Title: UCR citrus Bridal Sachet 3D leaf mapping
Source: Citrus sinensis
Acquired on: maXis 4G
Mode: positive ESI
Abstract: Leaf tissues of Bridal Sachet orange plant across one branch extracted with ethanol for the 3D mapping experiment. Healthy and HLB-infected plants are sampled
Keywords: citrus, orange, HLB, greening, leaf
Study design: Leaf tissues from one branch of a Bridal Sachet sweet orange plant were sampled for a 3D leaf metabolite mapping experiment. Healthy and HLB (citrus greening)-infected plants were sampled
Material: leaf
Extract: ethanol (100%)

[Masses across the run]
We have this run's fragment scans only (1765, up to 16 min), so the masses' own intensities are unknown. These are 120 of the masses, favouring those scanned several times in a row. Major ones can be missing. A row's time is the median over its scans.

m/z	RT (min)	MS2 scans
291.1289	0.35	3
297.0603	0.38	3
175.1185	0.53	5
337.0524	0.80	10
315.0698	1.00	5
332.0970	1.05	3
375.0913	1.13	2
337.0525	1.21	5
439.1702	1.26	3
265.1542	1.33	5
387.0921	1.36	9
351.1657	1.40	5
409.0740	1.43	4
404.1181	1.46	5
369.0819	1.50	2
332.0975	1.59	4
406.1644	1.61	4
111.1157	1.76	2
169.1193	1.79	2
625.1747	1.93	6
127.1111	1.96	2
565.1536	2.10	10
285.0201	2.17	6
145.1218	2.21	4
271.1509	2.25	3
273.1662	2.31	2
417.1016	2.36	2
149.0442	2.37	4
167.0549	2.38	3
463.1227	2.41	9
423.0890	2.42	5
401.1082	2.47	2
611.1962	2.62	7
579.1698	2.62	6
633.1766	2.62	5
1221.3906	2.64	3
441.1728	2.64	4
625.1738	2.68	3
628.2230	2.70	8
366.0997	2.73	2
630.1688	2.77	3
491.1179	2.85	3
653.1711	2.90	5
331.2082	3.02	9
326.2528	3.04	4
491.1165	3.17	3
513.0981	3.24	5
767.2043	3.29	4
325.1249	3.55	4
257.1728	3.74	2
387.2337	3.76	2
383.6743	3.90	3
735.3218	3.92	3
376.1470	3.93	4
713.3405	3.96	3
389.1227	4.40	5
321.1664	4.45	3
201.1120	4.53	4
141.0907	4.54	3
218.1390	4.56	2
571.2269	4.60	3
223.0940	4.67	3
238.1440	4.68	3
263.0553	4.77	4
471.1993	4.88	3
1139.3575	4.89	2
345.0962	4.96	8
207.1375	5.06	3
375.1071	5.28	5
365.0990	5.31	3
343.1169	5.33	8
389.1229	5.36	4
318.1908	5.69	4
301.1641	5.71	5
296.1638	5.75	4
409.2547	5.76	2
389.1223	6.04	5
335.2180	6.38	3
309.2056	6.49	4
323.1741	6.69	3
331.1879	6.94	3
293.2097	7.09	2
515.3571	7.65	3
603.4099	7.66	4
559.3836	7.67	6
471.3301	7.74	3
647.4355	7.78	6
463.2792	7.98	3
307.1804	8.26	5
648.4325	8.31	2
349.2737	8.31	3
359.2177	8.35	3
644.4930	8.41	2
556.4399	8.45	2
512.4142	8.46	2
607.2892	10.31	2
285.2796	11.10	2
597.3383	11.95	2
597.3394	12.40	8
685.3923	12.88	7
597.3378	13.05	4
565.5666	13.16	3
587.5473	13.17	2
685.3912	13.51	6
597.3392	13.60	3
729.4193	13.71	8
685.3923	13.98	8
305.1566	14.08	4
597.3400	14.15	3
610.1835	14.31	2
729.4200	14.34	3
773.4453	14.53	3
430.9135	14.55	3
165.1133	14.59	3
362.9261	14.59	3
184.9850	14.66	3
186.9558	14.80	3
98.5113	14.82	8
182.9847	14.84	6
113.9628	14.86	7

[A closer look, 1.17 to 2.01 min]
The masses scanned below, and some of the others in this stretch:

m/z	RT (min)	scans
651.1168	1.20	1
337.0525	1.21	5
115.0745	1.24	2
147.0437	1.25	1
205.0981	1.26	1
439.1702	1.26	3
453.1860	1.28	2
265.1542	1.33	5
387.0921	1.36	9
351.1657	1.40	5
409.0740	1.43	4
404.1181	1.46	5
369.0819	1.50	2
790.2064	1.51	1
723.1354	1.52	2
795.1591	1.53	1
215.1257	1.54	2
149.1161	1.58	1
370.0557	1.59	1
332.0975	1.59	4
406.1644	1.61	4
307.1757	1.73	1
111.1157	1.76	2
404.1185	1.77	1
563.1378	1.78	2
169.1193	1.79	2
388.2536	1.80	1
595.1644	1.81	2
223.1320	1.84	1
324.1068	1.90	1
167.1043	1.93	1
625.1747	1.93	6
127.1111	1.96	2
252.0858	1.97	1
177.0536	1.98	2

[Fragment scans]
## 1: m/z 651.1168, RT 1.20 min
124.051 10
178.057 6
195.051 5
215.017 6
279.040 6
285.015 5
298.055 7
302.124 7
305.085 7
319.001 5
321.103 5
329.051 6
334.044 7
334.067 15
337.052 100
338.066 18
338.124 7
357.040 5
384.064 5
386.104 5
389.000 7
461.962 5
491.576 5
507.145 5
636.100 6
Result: Ion formula probably C26H28NaO18+. This scan alone may not settle the call. (p = 0.75).
Fragment ions:
  389.000 = C13H9O14+
  329.051 = C13H13O10+
  195.051 = C6H11O7+

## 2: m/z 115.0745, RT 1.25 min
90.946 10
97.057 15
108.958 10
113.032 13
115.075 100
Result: Ion formula probably C6H11O2+. This scan alone may not settle the call.

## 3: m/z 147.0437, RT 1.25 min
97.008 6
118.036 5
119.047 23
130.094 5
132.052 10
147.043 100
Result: Ion formula C9H7O2+; adduct and structure open.

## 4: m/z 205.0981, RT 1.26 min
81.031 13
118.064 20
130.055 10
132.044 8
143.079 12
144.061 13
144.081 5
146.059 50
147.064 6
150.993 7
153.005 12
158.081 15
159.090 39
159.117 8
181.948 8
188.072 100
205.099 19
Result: [M+H]+ of C11H12N2O2; a weak lead is Tryptophan, NC(Cc1c[nH]c2ccccc12)C(=O)O or something close to it. (p = 0.65).
Candidates for C11H12N2O2 [M+H]+, with the chance of each:
  0.34 Tryptophan, NC(Cc1c[nH]c2ccccc12)C(=O)O
  0.13 2-(1H-indol-3-ylmethylamino)acetic acid, O=C(O)CNCc1c[nH]c2ccccc12
  0.53 something else
Fragment ions:
  205.099 = C11H13N2O2+ (precursor)
  188.072 = C11H10NO2+ loss of NH3
  159.090 = C10H11N2+ loss of CH2O2
  146.059 = C9H8NO+ loss of C2H5NO
  132.044 = C8H6NO+ loss of C3H7NO
  118.064 = C8H8N+ loss of C3H5NO2

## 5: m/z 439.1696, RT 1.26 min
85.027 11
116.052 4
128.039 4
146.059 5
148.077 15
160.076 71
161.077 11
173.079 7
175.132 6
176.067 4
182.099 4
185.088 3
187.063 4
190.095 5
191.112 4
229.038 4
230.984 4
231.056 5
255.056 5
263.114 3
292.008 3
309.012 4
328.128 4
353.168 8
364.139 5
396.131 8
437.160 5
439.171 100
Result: Ion C20H27N2O9+, likely [M+H]+ of C20H26N2O9; structure open. This scan alone may not settle the call. (p = 0.93).
Candidates for C20H26N2O9 [M+H]+, with the chance of each:
  0.16 CNCCc1c[nH]c2ccc(OC3OC(COC(=O)CC(=O)O)C(O)C(O)C3O)cc12 (in silico)
  0.84 something else
Fragment ions:
  439.171 = C20H27N2O9+ (precursor)
  396.131 = C18H22NO9+ loss of C2H5N
  364.139 = C18H22NO7+ loss of C2H5NO2
  353.168 = C17H25N2O6+ loss of C3H2O3
  175.132 = C9H19O3+
  173.079 = C8H13O4+
  160.076 = C10H10NO+
  146.059 = C9H8NO+
  85.027 = C4H5O2+

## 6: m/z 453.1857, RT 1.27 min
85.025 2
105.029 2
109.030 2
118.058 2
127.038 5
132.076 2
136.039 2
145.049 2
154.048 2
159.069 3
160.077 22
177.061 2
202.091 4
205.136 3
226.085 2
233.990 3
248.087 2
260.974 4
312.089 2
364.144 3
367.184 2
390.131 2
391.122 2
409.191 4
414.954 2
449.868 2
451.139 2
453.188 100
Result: Ion formula C21H29N2O9+; adduct and structure open. This scan alone may not settle the call.

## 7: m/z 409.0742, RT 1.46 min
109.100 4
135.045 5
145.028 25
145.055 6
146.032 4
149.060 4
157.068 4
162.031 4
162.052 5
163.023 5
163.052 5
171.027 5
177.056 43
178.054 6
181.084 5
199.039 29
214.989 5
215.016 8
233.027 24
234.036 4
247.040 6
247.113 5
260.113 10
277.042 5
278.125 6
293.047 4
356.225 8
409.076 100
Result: Ion formula probably C16H18NaO11+. (p = 0.79).
Candidates for C16H18O11 [M+Na]+, with the chance of each:
  0.18 O-Feruloylgalactaric acid, COc1cc(C=CC(=O)OC(C(=O)O)C(O)C(O)C(O)C(=O)O)ccc1O
  0.82 something else
Fragment ions:
  409.076 = C16H18NaO11+ (precursor)
  247.040 = C7H12NaO8+
  199.039 = C12H7O3+
  163.023 = C5H7O6+
  149.060 = C9H9O2+
  145.028 = C9H5O2+
  135.045 = C8H7O2+
  109.100 = C8H13+

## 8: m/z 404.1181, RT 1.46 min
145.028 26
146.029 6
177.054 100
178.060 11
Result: [M+NH4]+ of C16H18O11, probably O-Feruloylgalactaric acid, COc1cc(C=CC(=O)OC(C(=O)O)C(O)C(O)C(O)C(=O)O)ccc1O. (p = 0.79).
Candidates for C16H18O11 [M+NH4]+, with the chance of each:
  0.79 O-Feruloylgalactaric acid, COc1cc(C=CC(=O)OC(C(=O)O)C(O)C(O)C(O)C(=O)O)ccc1O
  0.21 something else
Fragment ions:
  177.054 = C10H9O3+ feruloyl acylium
  145.028 = C9H5O2+

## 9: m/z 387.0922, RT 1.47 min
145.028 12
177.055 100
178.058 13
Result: Tentatively O-Feruloylgalactaric acid, COc1cc(C=CC(=O)OC(C(=O)O)C(O)C(O)C(O)C(=O)O)ccc1O (C16H18O11, [M+H]+). (p = 0.50).
Candidates for C16H18O11 [M+H]+, with the chance of each:
  0.50 O-Feruloylgalactaric acid, COc1cc(C=CC(=O)OC(C(=O)O)C(O)C(O)C(O)C(=O)O)ccc1O
  0.50 something else
Fragment ions:
  177.055 = C10H9O3+
  145.028 = C9H5O2+

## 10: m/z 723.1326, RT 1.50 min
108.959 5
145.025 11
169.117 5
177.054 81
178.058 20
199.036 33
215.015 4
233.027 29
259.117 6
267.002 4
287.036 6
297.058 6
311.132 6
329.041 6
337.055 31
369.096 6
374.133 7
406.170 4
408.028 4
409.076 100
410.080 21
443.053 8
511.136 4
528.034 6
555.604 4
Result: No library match. Formula candidates: C36H28NaO15+ 0.10.

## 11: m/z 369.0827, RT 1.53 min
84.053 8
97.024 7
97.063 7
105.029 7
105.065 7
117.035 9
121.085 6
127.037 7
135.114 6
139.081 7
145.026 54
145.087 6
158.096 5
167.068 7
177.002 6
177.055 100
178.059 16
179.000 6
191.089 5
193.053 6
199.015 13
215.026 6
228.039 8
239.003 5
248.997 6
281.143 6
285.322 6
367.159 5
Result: Ion C16H17O10+, likely [M+H]+ of C16H16O10; structure open. This scan alone may not settle the call. (p = 0.71).
Fragment ions:
  239.003 = C6H7O10+
  177.055 = C10H9O3+
  177.002 = C5H5O7+
  167.068 = C9H11O3+
  127.037 = C6H7O3+
  97.063 = C6H9O+

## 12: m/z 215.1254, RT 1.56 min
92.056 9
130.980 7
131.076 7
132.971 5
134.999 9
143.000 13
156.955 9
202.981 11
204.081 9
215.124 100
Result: Ion formula C9H20NaO4+; adduct and structure open. Another ion of the same compound would help confirm this.

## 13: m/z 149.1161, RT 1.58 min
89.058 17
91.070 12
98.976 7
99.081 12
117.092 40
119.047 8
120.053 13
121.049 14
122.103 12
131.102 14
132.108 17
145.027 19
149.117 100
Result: Ion formula C7H17O3+; adduct and structure open. This scan alone may not settle the call.

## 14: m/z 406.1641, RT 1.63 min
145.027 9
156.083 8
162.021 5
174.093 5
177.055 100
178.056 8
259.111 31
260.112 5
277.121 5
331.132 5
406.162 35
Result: Ion formula probably C24H24NO5+. This scan alone may not settle the call. (p = 0.82).
Fragment ions:
  406.162 = C24H24NO5+ (precursor)
  331.132 = C22H19O3+ loss of C2H5NO2
  277.121 = C19H17O2+
  259.111 = C19H15O+
  177.055 = C10H9O3+
  145.027 = C9H5O2+

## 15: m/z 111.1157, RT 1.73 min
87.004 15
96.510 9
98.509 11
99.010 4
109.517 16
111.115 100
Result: Ion formula probably C8H15+. This scan alone may not settle the call.

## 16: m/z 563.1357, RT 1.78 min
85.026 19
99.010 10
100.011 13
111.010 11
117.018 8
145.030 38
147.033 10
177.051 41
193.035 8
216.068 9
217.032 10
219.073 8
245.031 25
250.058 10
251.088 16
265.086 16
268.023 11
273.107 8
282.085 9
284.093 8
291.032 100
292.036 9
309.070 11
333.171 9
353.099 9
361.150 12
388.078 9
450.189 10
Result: Ion formula probably C26H27O14+. This scan alone may not settle the call.

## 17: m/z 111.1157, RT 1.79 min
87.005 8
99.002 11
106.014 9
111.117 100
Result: Ion formula probably C8H15+. This scan alone may not settle the call.

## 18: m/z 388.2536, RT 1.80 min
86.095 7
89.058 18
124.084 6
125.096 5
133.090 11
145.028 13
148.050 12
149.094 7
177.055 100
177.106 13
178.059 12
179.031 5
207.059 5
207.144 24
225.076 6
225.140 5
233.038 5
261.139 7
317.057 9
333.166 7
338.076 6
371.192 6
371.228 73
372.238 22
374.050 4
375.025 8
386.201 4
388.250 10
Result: [M+NH4]+ of C16H34O9, probably Octaethylene glycol, OCCOCCOCCOCCOCCOCCOCCOCCO. This scan alone may not settle the call. (p = 0.85).
Candidates for C16H34O9 [M+NH4]+, with the chance of each:
  0.85 Octaethylene glycol, OCCOCCOCCOCCOCCOCCOCCOCCO
  0.15 something else
Fragment ions:
  388.250 = C16H38NO9+ (precursor)
  371.228 = C16H35O9+ loss of NH3
  177.055 = C10H9O3+
  149.094 = C10H13O+
  145.028 = C9H5O2+
  125.096 = C8H13O+
  89.058 = C4H9O2+ (*CCOCCO)

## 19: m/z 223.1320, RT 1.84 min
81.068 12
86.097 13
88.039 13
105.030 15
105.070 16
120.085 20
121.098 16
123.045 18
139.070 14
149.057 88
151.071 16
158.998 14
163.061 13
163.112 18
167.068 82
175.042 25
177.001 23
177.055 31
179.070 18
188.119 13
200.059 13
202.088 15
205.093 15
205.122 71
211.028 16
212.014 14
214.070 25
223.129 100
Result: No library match. Formula: undetermined. Neutral losses: C4H8 to 167.068, C2H4O2 to 163.112. Fragments with one fitting formula: 105.070 C8H9+, 86.097 C5H12N+.

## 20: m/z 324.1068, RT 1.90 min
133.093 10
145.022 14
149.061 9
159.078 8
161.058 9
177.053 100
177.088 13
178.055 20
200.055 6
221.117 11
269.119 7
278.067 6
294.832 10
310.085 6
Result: Ion formula C15H18NO7+; adduct and structure open. This scan alone may not settle the call. (p = 0.97).
Fragment ions:
  278.067 = C13H12NO6+ loss of C2H6O
  221.117 = C13H17O3+
  200.055 = C8H10NO5+
  177.053 = C10H9O3+
  161.058 = C10H9O2+
  149.061 = C9H9O2+

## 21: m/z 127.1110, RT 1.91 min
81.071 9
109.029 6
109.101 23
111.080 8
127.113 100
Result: Ion formula C8H15O+; adduct and structure open. This scan alone may not settle the call. (p = 0.96).
Fragment ions:
  127.113 = C8H15O+ (precursor)
  111.080 = C7H11O+ loss of CH4
  109.101 = C8H13+ loss of H2O
  81.071 = C6H9+ loss of C2H6O

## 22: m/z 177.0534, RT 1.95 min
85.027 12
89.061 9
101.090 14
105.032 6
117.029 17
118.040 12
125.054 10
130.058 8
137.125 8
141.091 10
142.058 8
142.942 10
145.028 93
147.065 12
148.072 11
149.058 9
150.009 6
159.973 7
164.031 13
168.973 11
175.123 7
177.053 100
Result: Ion formula probably C10H9O3+. (p = 0.63).
Fragment ions:
  177.053 = C10H9O3+ (precursor)
  149.058 = C9H9O2+ loss of CO
  145.028 = C9H5O2+ loss of CH4O
  105.032 = C7H5O+ loss of C3H4O2
  85.027 = C4H5O2+ loss of C6H4O

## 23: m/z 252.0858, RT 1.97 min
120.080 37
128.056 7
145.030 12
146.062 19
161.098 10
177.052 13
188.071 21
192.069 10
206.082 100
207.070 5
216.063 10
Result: Tentatively n-carboxyacetyl-d-phenylalanine, O=C(O)CC(=O)NC(Cc1ccccc1)C(=O)O (C12H13NO5, [M+H]+). This scan alone may not settle the call. (p = 0.58).
Candidates for C12H13NO5 [M+H]+, with the chance of each:
  0.58 n-carboxyacetyl-d-phenylalanine, O=C(O)CC(=O)NC(Cc1ccccc1)C(=O)O
  0.42 something else
Fragment ions:
  206.082 = C11H12NO3+ loss of CH2O2
  188.071 = C11H10NO2+ loss of CH2O2 + H2O
  120.080 = C8H10N+

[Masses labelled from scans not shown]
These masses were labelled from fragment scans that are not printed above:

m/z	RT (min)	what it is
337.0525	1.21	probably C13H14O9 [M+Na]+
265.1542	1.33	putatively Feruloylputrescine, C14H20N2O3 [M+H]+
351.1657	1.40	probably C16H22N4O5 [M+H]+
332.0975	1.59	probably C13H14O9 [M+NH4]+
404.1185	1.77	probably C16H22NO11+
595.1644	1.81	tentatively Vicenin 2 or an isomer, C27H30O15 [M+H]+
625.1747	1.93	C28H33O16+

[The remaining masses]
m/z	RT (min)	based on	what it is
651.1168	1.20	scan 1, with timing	probably [2M+Na]+ of the molecule that gives 337.0525 (C13H14O9)
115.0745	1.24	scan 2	tentatively C6H11O2+
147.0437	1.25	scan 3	probably C9H7O2+
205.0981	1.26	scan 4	tentatively Tryptophan or an isomer, C11H12N2O2 [M+H]+
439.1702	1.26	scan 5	probably C20H26N2O9 [M+H]+
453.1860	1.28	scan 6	probably C21H29N2O9+
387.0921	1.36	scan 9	tentatively O-Feruloylgalactaric acid, C16H18O11 [M+H]+
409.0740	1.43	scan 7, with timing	probably [M+Na]+ of the molecule that gives 404.1181 (likely O-Feruloylgalactaric acid)
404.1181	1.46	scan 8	likely O-Feruloylgalactaric acid, C16H18O11 [M+NH4]+
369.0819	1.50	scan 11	probably C16H16O10 [M+H]+
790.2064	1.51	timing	probably [2M+NH4]+ of the molecule that gives 404.1181 (likely O-Feruloylgalactaric acid)
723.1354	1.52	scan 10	unknown
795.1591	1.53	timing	probably [2M+Na]+ of the molecule that gives 404.1181 (likely O-Feruloylgalactaric acid)
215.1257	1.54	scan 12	probably C9H20NaO4+
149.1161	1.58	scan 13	probably C7H17O3+
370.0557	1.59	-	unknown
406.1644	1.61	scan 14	tentatively C24H24NO5+
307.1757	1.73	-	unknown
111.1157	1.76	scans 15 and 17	tentatively C8H15+
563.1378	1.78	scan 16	tentatively C26H27O14+
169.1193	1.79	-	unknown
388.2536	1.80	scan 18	likely Octaethylene glycol, C16H34O9 [M+NH4]+, usually a lab contaminant
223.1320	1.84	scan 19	unknown
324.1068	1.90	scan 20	probably C15H18NO7+
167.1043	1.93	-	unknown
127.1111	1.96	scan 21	probably C8H15O+
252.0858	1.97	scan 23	tentatively n-carboxyacetyl-d-phenylalanine, C12H13NO5 [M+H]+
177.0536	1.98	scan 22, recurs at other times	tentatively C10H9O3+ (perhaps background, or a peak's tail)

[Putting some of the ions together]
- At 1.21 min, 2 masses probably come from one molecule, C13H14O9: 337.0525 [M+Na]+ and 651.1168 [2M+Na]+.
- At 1.46 min, 4 masses probably come from one molecule, likely O-Feruloylgalactaric acid (C16H18O11): 404.1181 [M+NH4]+, 409.0740 [M+Na]+, 795.1591 [2M+Na]+ and 790.2064 [2M+NH4]+.